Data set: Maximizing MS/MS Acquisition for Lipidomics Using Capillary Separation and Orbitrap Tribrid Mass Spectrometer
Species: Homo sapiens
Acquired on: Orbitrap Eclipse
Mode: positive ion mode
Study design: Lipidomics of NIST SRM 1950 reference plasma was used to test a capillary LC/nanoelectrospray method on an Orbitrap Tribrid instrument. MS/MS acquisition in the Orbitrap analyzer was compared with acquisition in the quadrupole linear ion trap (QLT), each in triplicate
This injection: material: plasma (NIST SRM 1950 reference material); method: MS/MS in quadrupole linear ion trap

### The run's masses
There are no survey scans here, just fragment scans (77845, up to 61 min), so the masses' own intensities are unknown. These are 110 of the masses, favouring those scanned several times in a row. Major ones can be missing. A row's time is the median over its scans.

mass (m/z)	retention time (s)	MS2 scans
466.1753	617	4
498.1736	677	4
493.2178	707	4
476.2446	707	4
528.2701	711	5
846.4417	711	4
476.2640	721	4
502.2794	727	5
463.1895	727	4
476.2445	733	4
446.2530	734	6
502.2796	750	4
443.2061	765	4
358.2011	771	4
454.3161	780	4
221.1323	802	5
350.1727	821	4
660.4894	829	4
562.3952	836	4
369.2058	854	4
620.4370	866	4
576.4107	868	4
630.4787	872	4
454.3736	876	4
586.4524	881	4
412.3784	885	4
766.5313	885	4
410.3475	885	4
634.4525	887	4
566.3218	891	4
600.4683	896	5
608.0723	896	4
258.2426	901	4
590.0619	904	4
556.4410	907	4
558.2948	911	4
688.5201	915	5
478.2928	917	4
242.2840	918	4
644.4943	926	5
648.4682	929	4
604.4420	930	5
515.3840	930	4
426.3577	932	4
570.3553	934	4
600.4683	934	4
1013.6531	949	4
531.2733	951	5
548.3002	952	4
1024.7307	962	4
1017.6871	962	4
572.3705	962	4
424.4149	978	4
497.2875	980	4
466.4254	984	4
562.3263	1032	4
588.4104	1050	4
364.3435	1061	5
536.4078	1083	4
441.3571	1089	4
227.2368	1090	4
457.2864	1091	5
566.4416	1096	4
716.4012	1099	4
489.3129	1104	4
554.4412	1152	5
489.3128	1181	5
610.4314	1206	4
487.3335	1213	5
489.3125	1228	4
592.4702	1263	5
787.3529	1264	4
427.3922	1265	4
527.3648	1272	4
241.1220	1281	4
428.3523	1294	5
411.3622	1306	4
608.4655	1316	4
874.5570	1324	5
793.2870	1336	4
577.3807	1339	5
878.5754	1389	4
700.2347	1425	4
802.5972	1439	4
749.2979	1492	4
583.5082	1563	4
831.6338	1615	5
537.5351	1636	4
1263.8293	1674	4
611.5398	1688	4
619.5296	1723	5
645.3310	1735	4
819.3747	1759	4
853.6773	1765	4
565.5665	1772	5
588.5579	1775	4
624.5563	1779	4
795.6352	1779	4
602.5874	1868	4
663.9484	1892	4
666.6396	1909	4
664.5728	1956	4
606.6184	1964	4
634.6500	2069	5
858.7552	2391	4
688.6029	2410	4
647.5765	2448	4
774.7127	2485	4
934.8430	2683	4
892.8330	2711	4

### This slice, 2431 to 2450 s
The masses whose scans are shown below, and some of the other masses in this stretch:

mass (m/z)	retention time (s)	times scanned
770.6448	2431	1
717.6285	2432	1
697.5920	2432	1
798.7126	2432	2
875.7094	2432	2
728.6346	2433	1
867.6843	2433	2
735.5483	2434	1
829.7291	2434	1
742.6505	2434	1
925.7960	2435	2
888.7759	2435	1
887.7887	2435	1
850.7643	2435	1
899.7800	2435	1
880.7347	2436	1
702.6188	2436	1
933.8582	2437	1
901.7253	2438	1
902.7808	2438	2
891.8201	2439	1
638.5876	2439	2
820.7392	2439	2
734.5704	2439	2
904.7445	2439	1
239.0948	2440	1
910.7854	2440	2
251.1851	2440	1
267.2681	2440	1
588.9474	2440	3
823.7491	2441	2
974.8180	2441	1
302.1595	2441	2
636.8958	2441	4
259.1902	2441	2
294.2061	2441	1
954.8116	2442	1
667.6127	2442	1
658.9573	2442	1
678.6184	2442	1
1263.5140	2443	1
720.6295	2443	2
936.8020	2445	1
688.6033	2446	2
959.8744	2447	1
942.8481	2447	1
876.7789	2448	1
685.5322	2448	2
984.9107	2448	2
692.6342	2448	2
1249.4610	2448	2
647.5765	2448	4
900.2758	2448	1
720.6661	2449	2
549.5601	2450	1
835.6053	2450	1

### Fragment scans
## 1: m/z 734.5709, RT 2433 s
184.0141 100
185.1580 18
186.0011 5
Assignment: Ion formula probably C40H81NO8P+.

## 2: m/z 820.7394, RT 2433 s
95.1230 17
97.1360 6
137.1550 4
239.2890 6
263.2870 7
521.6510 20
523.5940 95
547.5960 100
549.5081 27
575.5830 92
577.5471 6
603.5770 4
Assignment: Composition C51H98NO6+; not identified further. A better scan would help confirm this.

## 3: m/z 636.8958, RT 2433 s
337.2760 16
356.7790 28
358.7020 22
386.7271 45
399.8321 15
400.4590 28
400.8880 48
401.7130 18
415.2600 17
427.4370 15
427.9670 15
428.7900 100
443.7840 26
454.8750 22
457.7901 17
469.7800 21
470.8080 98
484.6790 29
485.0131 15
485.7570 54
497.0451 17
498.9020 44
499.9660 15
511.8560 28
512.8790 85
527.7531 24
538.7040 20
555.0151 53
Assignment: Reads as inorganic or metal-containing ion. Estimated probability 0.65.

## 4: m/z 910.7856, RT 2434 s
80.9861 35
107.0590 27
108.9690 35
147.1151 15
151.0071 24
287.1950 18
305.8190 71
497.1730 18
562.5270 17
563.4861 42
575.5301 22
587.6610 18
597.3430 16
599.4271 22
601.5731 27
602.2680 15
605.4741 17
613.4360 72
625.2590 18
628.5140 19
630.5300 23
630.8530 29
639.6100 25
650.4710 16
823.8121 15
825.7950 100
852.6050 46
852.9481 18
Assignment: Composition C58H104NO6+; not identified further. Some main peaks are unassigned, so the spectrum may be mixed.

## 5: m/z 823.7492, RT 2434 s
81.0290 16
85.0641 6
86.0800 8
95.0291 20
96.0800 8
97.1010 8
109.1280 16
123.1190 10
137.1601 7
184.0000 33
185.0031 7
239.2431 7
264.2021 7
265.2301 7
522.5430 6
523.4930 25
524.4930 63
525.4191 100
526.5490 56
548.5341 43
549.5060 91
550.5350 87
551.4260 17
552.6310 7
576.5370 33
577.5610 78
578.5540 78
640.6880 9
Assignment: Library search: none. No confident formula.

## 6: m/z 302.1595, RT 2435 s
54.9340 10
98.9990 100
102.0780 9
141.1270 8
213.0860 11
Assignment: Composition C14H24NO6+; not identified further. A better scan would help confirm this. Some main peaks are unassigned, so the spectrum may be mixed.

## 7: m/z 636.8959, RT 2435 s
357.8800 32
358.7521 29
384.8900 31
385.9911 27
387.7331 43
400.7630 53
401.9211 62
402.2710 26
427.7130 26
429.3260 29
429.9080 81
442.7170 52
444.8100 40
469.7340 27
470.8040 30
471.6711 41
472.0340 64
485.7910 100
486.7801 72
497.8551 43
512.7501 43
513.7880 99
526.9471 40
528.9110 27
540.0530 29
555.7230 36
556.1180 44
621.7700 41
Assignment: Reads as inorganic or metal-containing ion. Estimated probability 0.65.

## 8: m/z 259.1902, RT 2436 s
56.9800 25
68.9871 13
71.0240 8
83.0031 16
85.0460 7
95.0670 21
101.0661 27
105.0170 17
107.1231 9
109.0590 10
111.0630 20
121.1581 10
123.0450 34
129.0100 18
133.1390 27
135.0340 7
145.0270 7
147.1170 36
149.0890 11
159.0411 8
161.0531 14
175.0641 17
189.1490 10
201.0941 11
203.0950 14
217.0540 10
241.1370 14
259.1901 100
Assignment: Ion formula probably C14H27O4+. Some main peaks are unassigned, so the spectrum may be mixed.

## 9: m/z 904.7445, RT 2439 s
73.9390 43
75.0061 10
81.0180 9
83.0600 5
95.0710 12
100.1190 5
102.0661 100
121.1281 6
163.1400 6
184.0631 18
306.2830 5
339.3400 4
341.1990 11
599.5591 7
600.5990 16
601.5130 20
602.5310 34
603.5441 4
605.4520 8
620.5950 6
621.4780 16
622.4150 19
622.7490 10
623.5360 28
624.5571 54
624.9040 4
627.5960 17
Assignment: Ion formula probably C57H100NaO6+. What was isolated is the M+1 isotope of that ion.

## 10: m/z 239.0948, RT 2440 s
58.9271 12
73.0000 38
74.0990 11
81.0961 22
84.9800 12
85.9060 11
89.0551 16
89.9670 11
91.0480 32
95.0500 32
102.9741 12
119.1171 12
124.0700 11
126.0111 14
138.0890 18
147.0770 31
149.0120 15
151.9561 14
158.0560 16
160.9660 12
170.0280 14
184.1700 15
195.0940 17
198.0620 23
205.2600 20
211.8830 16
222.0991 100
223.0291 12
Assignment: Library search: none. No confident formula.

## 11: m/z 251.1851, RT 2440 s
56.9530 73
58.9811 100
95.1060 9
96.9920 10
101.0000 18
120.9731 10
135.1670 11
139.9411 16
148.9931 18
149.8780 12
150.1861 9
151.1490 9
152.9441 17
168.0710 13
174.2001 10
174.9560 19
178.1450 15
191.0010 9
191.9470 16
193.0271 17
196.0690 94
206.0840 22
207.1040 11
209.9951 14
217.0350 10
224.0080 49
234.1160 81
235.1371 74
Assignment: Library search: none. No confident formula.

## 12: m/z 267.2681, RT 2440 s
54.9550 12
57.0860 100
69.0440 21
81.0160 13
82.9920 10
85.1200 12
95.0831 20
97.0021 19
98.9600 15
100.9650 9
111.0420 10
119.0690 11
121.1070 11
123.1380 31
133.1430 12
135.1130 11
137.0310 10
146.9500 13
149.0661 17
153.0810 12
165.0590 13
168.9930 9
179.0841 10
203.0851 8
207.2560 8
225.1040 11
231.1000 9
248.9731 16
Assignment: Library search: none. No confident formula.

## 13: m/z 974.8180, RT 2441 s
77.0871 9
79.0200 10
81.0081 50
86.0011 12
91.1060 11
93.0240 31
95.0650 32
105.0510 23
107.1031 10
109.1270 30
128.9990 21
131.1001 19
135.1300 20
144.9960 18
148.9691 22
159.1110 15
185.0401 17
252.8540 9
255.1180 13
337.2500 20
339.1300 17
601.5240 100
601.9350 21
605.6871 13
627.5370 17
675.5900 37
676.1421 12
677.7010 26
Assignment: Composition C63H108NO6+; not identified further. Some main peaks are unassigned, so the spectrum may be mixed.

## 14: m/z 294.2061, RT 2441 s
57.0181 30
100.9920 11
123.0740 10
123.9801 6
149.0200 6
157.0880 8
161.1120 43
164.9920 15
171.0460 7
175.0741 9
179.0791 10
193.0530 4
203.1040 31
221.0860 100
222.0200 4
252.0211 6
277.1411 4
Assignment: Ion formula probably C17H28NO3+. A better scan would help confirm this. Some main peaks are unassigned, so the spectrum may be mixed.

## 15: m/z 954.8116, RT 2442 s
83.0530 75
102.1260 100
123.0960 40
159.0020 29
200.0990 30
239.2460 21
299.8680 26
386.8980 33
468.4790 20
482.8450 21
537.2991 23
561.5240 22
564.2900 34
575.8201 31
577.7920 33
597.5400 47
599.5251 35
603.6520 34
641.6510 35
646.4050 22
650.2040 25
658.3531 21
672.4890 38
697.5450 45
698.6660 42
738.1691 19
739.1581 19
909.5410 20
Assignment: Ion formula probably C60H108NO7+. This ion alone may not settle the call.

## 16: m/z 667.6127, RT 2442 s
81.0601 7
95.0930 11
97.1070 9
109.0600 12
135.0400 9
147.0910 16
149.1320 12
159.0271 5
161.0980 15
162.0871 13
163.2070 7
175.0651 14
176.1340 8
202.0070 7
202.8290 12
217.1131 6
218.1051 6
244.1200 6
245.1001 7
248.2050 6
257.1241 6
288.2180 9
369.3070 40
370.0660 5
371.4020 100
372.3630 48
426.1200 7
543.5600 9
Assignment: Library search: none. No confident formula.

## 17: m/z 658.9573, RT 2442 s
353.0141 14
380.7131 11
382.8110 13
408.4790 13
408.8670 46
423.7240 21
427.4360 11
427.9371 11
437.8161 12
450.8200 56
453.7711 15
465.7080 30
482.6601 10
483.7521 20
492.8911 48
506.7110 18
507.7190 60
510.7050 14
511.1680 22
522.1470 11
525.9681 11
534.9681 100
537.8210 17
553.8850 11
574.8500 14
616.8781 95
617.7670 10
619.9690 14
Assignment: Reads as inorganic or metal-containing ion. Estimated probability 0.65.

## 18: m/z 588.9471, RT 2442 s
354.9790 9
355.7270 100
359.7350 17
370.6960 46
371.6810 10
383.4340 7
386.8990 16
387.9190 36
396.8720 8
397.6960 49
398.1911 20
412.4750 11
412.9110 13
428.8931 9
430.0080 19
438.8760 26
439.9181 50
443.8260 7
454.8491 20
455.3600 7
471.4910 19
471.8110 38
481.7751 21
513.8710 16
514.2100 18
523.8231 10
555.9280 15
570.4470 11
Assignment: Reads as inorganic or metal-containing ion. Estimated probability 0.65.

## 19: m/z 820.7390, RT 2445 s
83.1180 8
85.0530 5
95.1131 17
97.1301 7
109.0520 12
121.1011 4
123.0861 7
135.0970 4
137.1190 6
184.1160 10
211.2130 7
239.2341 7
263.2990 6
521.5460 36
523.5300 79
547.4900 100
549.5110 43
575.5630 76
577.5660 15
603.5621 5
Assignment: Ion formula probably C51H98NO6+. Estimated probability 0.57.
Peak assignments:
  m/z 547.4900 C32H67O6+
  m/z 121.1011 C9H13+

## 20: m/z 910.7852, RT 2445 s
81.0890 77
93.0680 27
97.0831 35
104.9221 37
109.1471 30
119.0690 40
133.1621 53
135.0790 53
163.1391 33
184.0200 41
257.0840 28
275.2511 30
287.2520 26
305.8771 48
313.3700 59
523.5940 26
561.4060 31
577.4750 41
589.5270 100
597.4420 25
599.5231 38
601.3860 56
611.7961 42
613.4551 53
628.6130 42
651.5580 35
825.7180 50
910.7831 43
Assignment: Ion formula probably C58H104NO6+. Some main peaks are unassigned, so the spectrum may be mixed.

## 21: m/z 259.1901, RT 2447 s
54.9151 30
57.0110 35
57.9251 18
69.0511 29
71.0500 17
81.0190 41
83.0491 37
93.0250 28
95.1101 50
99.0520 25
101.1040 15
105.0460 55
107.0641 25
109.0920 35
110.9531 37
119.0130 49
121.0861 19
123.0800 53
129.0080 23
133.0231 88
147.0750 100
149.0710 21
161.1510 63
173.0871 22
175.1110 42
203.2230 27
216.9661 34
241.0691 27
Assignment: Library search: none. No confident formula.

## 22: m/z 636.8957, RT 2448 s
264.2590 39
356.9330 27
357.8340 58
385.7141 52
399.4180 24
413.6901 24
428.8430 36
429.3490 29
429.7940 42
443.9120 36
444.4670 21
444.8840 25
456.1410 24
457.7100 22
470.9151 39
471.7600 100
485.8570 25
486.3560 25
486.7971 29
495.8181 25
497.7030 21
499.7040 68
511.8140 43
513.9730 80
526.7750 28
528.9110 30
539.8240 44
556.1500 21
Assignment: Reads as inorganic or metal-containing ion. Estimated probability 0.65.

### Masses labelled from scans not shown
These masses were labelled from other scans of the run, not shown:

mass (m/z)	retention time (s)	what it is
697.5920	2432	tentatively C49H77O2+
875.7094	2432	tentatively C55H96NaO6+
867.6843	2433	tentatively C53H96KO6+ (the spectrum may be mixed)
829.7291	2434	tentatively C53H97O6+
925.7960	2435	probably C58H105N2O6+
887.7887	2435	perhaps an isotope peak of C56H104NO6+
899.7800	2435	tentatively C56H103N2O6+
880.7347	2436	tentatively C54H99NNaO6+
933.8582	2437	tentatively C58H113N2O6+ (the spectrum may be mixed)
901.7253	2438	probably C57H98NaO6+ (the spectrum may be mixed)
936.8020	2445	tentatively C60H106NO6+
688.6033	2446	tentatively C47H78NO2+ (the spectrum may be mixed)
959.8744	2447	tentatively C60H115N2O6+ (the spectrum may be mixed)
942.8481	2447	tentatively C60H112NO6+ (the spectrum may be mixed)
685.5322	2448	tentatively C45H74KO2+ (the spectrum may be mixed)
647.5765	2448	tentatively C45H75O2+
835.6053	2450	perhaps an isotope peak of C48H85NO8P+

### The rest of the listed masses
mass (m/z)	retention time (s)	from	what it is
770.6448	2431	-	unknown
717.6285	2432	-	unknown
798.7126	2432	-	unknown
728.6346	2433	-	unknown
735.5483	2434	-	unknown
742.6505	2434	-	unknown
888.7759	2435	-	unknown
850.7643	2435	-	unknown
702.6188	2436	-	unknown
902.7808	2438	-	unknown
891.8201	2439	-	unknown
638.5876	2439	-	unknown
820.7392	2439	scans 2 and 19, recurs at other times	probably C51H98NO6+ (perhaps background, or a peak's tail)
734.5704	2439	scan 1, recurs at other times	tentatively C40H81NO8P+ (perhaps background, or a peak's tail)
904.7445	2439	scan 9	perhaps an isotope peak of C57H100NaO6+
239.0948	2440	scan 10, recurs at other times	unknown (perhaps background, or a peak's tail)
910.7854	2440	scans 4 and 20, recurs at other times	probably C58H104NO6+ (the spectrum may be mixed) (perhaps background, or a peak's tail)
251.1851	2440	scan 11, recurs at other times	unknown (perhaps background, or a peak's tail)
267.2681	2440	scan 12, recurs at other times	unknown (perhaps background, or a peak's tail)
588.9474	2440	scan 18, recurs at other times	probably an inorganic or metal-containing ion (perhaps background, or a peak's tail)
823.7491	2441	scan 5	unknown
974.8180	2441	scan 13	probably C63H108NO6+ (the spectrum may be mixed)
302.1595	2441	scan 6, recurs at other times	probably C14H24NO6+ (the spectrum may be mixed) (perhaps background, or a peak's tail)
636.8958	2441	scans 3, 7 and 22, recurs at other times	probably an inorganic or metal-containing ion (perhaps background, or a peak's tail)
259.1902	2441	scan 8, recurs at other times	tentatively C14H27O4+ (the spectrum may be mixed) (perhaps background, or a peak's tail)
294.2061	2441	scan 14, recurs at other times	tentatively C17H28NO3+ (the spectrum may be mixed) (perhaps background, or a peak's tail)
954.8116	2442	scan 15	tentatively C60H108NO7+
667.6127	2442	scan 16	unknown
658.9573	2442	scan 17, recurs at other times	probably an inorganic or metal-containing ion (perhaps background, or a peak's tail)
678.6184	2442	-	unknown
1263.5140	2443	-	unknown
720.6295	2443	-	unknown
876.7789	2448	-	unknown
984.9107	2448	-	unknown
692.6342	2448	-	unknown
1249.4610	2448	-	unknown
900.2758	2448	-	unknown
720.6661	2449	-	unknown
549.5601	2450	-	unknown